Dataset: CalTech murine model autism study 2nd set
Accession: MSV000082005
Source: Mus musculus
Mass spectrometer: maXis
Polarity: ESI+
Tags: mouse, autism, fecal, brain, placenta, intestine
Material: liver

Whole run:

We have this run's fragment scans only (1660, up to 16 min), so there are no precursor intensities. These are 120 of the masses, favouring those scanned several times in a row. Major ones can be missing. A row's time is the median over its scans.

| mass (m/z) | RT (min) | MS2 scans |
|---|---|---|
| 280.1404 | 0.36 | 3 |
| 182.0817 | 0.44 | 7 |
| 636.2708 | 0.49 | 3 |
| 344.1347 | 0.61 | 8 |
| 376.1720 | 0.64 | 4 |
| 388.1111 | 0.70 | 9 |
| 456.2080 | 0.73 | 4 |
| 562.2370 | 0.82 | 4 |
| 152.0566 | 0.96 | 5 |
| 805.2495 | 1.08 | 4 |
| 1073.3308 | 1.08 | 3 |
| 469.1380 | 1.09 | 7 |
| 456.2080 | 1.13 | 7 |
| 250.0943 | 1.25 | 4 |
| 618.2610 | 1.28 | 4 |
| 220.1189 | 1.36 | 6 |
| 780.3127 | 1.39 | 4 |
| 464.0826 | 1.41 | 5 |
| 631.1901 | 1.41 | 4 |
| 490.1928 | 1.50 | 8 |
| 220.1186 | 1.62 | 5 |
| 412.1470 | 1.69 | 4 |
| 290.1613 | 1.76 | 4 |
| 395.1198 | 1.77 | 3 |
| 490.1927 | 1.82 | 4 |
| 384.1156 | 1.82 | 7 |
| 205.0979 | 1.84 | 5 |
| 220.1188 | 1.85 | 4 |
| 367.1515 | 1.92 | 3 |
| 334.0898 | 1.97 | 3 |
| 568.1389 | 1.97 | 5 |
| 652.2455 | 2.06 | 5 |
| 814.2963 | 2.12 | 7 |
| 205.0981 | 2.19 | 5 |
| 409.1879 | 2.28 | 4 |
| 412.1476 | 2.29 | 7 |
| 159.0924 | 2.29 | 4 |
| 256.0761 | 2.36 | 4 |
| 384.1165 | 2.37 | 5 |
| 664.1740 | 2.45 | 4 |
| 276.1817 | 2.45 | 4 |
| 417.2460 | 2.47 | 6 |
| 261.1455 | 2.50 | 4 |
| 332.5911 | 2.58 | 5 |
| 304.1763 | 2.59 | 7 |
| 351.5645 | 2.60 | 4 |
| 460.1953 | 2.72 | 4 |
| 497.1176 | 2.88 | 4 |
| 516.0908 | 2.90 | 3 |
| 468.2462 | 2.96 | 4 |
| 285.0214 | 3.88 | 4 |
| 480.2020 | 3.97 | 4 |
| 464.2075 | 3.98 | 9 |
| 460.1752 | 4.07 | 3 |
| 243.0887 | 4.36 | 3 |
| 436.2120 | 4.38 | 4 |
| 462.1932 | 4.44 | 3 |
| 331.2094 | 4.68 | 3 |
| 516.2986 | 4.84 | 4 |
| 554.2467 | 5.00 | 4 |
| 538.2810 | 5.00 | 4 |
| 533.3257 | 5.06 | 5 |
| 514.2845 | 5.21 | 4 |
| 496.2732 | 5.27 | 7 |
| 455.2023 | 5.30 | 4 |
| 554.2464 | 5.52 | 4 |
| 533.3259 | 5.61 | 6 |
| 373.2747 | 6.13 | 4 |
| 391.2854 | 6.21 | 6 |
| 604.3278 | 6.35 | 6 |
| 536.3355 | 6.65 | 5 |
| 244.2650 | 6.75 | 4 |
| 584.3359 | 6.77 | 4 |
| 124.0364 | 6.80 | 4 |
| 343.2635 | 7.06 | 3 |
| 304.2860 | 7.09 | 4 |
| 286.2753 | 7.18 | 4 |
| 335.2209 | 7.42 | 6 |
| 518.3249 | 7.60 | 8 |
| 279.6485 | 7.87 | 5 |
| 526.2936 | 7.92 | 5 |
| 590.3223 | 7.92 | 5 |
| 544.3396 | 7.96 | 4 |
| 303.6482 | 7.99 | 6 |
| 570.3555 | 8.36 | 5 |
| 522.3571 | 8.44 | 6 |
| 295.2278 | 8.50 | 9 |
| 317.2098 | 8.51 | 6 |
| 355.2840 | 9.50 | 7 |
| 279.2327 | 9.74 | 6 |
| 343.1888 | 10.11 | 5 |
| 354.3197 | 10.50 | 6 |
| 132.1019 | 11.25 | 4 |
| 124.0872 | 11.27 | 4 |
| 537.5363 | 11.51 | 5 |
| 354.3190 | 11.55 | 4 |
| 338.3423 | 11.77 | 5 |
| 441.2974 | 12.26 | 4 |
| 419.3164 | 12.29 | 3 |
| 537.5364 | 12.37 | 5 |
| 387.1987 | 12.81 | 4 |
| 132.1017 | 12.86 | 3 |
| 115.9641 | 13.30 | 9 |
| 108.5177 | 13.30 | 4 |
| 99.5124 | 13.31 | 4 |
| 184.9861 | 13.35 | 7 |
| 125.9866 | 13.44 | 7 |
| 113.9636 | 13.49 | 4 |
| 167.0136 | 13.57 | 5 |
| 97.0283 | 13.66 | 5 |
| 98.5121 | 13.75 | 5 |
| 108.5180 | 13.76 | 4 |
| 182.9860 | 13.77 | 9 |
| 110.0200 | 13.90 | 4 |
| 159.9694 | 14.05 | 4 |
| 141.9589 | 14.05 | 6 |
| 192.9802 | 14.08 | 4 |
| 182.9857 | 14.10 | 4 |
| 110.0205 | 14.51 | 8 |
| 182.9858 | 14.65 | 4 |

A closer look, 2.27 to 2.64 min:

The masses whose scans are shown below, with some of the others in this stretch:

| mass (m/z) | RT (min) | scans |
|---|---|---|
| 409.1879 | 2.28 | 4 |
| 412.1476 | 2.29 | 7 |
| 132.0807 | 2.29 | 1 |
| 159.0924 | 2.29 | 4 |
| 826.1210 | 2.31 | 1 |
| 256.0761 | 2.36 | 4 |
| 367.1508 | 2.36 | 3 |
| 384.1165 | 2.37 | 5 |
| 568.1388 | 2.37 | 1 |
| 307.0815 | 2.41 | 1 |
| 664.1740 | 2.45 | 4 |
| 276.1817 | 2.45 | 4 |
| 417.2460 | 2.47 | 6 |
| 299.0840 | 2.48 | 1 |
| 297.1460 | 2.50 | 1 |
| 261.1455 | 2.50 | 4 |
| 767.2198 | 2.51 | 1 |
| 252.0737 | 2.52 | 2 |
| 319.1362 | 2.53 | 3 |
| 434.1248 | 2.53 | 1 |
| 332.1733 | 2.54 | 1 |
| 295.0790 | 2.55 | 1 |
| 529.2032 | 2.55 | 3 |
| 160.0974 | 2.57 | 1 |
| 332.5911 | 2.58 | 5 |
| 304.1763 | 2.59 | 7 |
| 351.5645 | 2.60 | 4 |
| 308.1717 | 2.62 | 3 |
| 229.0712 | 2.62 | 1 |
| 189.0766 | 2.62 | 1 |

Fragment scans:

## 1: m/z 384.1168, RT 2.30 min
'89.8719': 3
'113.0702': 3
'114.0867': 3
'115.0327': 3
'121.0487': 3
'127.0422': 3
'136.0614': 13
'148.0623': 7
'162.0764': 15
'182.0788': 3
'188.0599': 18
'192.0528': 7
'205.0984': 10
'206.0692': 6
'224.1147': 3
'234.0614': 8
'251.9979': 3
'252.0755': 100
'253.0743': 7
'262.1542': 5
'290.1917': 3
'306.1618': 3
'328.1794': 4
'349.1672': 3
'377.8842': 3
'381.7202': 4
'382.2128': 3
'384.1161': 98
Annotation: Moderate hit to S-N6-succinyladenosine, O=C(O)CC(Nc1ncnc2c1ncn2C1OC(CO)C(O)C1O)C(=O)O; C14H17N5O8 as [M+H]+. The formula is firmer than the structure.
Peak assignments: 148.0623 C6H6N5+; 162.0764 C6H12NO4+; 188.0599 C10H8N2O2+•; 192.0528 C7H6N5O2+; 253.0743 C13H9N4O2+; 384.1161 C14H18N5O8+ precursor

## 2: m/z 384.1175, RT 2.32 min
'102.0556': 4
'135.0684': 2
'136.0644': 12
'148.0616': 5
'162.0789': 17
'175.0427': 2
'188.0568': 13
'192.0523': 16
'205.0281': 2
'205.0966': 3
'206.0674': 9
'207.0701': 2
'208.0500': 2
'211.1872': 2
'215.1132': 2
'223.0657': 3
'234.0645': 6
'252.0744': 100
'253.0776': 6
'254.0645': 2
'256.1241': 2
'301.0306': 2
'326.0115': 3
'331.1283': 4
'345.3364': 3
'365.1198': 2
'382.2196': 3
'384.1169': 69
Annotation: Tentative: S-N6-succinyladenosine (C14H17N5O8, [M+H]+), O=C(O)CC(Nc1ncnc2c1ncn2C1OC(CO)C(O)C1O)C(=O)O, or a close isomer.
Peak assignments: 136.0644 C7H8N2O+•; 162.0789 C7H8N5+; 252.0744 C9H10N5O4+; 384.1169 C14H18N5O8+ precursor

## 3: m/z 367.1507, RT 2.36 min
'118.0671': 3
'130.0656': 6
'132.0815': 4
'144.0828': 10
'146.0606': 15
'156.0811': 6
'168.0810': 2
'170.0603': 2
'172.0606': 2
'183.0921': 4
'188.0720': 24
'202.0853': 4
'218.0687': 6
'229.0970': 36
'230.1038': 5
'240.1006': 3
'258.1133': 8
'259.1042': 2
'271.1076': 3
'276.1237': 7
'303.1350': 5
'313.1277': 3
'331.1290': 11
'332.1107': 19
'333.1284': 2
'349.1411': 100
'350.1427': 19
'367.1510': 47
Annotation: [M+H]+ of C17H22N2O7; probably 1-beta-D-Glucopyranosyl-L-tryptophan, NC(Cc1cn(C2OC(CO)C(O)C(O)C2O)c2ccccc12)C(=O)O or a near isomer.
Peak assignments: 130.0656 C9H8N+; 146.0606 C9H8NO+; 156.0811 C11H10N+; 188.0720 C11H10NO2+; 229.0970 C13H13N2O2+; 230.1038 C10H16NO5+; 258.1133 C15H16NO3+; 276.1237 C15H18NO4+ loss of C2H5NO3; 303.1350 C16H19N2O4+ loss of CH2O2 + H2O; 331.1290 C17H19N2O5+ loss of 2 H2O; 349.1411 C17H21N2O6+ loss of H2O; 367.1510 C17H23N2O7+ precursor

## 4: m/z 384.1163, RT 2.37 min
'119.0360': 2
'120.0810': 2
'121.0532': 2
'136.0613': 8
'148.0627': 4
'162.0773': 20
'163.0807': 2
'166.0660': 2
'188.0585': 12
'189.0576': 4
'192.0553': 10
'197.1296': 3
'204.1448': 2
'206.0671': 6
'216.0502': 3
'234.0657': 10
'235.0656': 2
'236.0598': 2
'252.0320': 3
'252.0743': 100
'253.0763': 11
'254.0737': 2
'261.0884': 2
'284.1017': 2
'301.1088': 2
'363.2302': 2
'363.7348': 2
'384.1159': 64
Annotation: C14H17N5O8, [M+H]+: S-N6-succinyladenosine or an isomer (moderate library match). c12ncn(C3OC(CO)C(O)C3O)c1ncnc2NC(CC(=O)O)C(=O)O.
Peak assignments: 148.0627 C6H6N5+; 216.0502 C8H10NO6+; 234.0657 C11H10N2O4+•; 252.0743 C9H10N5O4+; 384.1159 C14H18N5O8+ precursor

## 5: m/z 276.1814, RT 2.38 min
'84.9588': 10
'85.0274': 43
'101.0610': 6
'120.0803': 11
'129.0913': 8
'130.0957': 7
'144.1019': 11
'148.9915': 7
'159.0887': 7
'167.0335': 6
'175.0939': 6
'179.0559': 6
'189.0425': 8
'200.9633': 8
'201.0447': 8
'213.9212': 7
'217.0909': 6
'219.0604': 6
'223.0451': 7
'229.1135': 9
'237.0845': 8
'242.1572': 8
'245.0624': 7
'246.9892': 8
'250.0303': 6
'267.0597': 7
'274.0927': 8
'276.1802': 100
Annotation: Lipid: CAR 6:0;O (C13H25NO5, [M+H]+).
Peak assignments: 101.0610 C5H9O2+; 120.0803 C8H10N+; 129.0913 C7H13O2+; 144.1019 C7H14NO2+; 276.1802 C13H26NO5+ precursor

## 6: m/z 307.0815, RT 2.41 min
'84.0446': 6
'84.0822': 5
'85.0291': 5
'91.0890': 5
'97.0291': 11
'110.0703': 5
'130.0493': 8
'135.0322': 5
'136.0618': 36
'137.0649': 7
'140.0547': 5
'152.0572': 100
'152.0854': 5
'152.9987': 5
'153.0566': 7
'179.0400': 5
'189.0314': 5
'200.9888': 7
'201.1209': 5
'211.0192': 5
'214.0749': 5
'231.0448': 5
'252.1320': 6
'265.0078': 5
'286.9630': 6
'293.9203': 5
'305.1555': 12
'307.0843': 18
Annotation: Fragments with one fitting formula: 84.0822 C5H10N+, 84.0446 C4H6NO+.

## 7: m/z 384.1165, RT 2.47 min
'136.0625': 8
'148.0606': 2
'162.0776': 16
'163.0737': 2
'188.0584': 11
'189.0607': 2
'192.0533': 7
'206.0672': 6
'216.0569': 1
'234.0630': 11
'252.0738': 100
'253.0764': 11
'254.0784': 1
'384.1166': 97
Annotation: S-N6-succinyladenosine, C14H17N5O8, [M+H]+, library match (level 2). SMILES O=C(O)CC(Nc1ncnc2c1ncn2C1OC(CO)C(O)C1O)C(=O)O.
Peak assignments: 136.0625 C5H6N5+ protonated adenine; 148.0606 C5H10NO4+; 192.0533 C7H6N5O2+; 252.0738 C9H10N5O4+ (*n1cnc2c(NC(CC(=O)O)C(=O)O)ncnc21); 384.1166 C14H18N5O8+ precursor

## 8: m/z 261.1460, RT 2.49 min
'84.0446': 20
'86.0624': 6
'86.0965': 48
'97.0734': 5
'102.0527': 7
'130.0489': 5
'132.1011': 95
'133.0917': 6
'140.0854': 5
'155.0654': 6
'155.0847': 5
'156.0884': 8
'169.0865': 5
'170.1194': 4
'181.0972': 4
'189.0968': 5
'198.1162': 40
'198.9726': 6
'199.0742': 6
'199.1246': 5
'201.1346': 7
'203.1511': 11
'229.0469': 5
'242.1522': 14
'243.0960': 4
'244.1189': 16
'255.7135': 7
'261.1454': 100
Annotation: Ion formula C11H21N2O5+; adduct and structure open. This scan alone may not settle the call.

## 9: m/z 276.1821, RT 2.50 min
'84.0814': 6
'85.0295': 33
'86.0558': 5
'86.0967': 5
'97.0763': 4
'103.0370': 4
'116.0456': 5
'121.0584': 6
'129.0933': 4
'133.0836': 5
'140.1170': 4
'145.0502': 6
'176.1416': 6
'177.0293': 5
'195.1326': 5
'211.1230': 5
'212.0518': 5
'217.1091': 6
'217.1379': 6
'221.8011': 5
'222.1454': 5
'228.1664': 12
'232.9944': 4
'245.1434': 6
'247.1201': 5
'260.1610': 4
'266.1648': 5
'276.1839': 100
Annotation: Level 3: CAR 6:0;O | C13H25NO5 | [M+H]+.
Peak assignments: 84.0814 C5H10N+; 85.0295 C4H5O2+; 86.0967 C5H12N+; 145.0502 C6H9O4+; 217.1091 C10H17O5+ loss of C3H9N; 276.1839 C13H26NO5+ precursor

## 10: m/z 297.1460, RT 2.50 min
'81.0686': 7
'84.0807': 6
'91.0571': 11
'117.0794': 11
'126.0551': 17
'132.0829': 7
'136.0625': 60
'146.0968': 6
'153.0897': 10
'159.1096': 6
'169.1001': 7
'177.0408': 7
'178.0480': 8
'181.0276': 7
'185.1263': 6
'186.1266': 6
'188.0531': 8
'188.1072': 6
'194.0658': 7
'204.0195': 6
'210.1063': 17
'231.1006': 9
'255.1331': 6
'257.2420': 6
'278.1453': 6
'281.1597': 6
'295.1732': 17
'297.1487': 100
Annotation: Fragments with one fitting formula: 146.0968 C10H12N+, 84.0807 C5H10N+.

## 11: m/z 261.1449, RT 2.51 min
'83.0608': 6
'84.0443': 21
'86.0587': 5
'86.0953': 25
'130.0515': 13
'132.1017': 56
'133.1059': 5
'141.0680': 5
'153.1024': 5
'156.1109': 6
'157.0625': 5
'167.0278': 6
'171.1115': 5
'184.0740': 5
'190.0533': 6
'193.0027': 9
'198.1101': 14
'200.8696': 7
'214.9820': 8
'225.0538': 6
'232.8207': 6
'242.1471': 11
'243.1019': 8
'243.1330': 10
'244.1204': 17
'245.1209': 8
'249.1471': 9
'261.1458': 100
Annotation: [M+H]+ of C11H20N2O5; a weak lead is gamma-Glutamylleucine, CC(C)CC(NC(=O)CCC(N)C(=O)O)C(=O)O or something close to it.
Peak assignments: 83.0608 C4H7N2+; 84.0443 C4H6NO+; 130.0515 C5H8NO3+; 132.1017 C6H14NO2+; 153.1024 C8H13N2O+; 157.0625 C6H9N2O3+; 243.1330 C11H19N2O4+ loss of H2O; 244.1204 C11H18NO5+ loss of NH3; 261.1458 C11H21N2O5+ precursor
Structure candidates for C11H20N2O5 [M+H]+, most likely first: gamma-Glutamylleucine, CC(C)CC(NC(=O)CCC(N)C(=O)O)C(=O)O, p=32%; gamma-Glu-Ile, CCC(C)C(NC(=O)CCC(N)C(=O)O)C(=O)O, p=24%; 2-[[(4S)-4-amino-4-carboxybutanoyl]amino]hexanoic acid, CCCCC(NC(=O)CCC(N)C(=O)O)C(=O)O, p=9%; other, p=35%

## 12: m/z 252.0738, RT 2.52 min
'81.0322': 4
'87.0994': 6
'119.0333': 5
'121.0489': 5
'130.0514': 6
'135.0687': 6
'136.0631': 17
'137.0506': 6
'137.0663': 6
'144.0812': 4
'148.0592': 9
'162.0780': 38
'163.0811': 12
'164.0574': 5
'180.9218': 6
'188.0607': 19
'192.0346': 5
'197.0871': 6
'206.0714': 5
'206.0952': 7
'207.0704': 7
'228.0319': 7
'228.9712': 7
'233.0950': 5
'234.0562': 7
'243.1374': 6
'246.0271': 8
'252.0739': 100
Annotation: Ion formula probably C9H10N5O4+.

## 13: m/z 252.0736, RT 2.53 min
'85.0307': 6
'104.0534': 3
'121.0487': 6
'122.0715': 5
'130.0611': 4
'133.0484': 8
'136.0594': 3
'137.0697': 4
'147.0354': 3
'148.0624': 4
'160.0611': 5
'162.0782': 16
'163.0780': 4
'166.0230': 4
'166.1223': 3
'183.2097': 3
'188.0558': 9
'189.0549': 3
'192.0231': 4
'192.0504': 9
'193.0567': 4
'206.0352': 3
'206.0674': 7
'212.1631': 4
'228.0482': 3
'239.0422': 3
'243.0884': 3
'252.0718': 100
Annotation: Ion C9H10N5O4+, likely [M+H]+ of C9H9N5O4; structure open.

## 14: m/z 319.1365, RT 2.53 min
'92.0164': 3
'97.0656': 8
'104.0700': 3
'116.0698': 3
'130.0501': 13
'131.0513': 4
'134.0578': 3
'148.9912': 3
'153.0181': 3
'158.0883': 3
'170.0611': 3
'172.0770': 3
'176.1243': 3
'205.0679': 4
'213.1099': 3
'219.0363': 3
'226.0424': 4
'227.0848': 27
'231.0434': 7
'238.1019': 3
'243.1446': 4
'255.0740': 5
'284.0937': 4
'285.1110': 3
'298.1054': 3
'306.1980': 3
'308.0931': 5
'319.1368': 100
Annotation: Fragments with one fitting formula: 130.0501 C5H8NO3+, 116.0698 C5H10NO2+, 104.0700 C4H10NO2+.

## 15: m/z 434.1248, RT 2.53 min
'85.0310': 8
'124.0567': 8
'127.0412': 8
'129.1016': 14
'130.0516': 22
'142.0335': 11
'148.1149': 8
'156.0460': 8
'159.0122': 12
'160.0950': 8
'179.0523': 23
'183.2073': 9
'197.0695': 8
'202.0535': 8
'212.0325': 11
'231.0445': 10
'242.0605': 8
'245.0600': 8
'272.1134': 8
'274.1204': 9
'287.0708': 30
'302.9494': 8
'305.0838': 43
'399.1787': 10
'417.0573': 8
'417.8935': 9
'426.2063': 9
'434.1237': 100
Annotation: Ion C16H24N3O9S+, likely [M+H]+ of C16H23N3O9S; structure open. This scan alone may not settle the call.
Peak assignments: 127.0412 C9H5N+•; 129.1016 C6H13N2O+; 130.0516 C5H8NO3+; 142.0335 C6H8NOS+; 148.1149 C7H18NS+; 156.0460 C10H6NO+; 159.0122 C6H7O3S+; 179.0523 C10H11OS+; 197.0695 C9H11NO4+•; 202.0535 C8H12NO3S+; 231.0445 C8H11N2O4S+; 242.0605 C9H12N3O3S+; 245.0600 C9H13N2O4S+; 272.1134 C12H18NO6+; 274.1204 C14H16N3O3+; 287.0708 C11H15N2O5S+; 305.0838 C14H15N3O3S+•; 434.1237 C16H24N3O9S+ precursor

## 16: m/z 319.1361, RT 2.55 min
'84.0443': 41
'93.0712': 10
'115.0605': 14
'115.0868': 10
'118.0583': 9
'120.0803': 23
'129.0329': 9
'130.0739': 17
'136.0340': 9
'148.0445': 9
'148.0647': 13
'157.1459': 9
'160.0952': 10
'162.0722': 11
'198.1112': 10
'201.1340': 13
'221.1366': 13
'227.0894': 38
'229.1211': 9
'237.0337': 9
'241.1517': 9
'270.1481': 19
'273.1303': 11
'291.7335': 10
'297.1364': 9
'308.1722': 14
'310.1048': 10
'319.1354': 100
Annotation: Neutral losses: CH2O2 to 273.1303. Fragments with one fitting formula: 115.0868 C5H11N2O+, 93.0712 C7H9+, 84.0443 C4H6NO+. Often a marker: 84.0443 (glutamate or glutamine fragment); isomers are possible.

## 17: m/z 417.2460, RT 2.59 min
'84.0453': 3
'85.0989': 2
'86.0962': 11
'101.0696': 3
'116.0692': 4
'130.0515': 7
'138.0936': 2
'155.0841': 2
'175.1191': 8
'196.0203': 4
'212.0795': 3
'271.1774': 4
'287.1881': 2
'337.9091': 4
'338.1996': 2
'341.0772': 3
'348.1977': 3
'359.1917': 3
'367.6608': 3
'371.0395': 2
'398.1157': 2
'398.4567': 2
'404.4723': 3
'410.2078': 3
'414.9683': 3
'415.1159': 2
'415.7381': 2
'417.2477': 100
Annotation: Fragments with one fitting formula: 86.0962 C5H12N+, 84.0453 C4H6NO+. Often a marker: 86.0962 (leucine or isoleucine immonium), 84.0453 (glutamate or glutamine fragment); isomers are possible.

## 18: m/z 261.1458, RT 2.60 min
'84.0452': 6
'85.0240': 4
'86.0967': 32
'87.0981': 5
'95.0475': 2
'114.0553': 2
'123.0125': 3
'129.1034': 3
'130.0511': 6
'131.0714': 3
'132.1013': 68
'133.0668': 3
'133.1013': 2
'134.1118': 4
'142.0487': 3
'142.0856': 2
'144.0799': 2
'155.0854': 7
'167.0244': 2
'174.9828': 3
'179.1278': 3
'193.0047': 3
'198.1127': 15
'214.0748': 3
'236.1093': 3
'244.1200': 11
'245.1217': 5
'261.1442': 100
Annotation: Ion formula C11H21N2O5+; adduct and structure open.
Peak assignments: 84.0452 C4H6NO+; 86.0967 C5H12N+; 129.1034 C6H13N2O+; 130.0511 C5H8NO3+; 131.0714 C6H11O3+; 132.1013 C6H14NO2+; 179.1278 C8H19O4+ loss of C3H2N2O; 198.1127 C10H16NO3+ loss of CH5NO2; 244.1200 C11H18NO5+ loss of NH3; 261.1442 C11H21N2O5+ precursor

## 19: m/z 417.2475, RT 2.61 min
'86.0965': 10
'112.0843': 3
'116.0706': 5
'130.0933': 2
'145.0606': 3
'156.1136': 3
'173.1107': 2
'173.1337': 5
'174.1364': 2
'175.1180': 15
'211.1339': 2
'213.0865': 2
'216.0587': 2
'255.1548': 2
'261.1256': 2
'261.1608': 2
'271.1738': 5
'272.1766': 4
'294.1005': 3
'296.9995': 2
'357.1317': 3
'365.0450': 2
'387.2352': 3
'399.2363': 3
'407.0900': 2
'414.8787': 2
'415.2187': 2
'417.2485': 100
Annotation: Neutral losses: H2O to 399.2363. Fragments with one fitting formula: 173.1337 C13H17+, 145.0606 C5H9N2O3+, 116.0706 C5H10NO2+, 86.0965 C5H12N+. Often a marker: 86.0965 (leucine or isoleucine immonium); isomers are possible.

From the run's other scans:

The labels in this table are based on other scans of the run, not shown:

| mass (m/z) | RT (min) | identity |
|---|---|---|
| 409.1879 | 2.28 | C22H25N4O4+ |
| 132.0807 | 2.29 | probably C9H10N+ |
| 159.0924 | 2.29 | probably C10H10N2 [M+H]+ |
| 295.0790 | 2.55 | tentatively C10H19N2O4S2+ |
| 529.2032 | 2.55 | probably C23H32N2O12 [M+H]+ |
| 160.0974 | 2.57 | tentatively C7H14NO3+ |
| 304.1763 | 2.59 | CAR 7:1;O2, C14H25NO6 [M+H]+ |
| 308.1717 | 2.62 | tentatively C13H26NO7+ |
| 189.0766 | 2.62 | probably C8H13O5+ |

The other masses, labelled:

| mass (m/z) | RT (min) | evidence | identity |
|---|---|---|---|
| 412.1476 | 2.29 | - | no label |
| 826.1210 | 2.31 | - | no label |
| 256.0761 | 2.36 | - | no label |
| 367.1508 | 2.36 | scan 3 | likely 1-beta-D-Glucopyranosyl-L-tryptophan or an isomer, C17H22N2O7 [M+H]+ |
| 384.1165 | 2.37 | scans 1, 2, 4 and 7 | putatively S-N6-succinyladenosine, C14H17N5O8 [M+H]+ |
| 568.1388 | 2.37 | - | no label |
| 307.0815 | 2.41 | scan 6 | no label |
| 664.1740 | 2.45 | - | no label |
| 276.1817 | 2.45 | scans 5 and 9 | CAR 6:0;O, C13H25NO5 [M+H]+ |
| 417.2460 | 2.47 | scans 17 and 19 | no label |
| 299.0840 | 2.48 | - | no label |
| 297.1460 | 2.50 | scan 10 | no label |
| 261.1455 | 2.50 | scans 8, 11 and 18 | tentatively gamma-Glutamylleucine or an isomer, C11H20N2O5 [M+H]+ |
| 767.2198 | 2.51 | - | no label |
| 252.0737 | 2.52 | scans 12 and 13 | probably C9H9N5O4 [M+H]+ |
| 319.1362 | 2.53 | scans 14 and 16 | no label |
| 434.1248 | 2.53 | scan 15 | probably C16H23N3O9S [M+H]+ |
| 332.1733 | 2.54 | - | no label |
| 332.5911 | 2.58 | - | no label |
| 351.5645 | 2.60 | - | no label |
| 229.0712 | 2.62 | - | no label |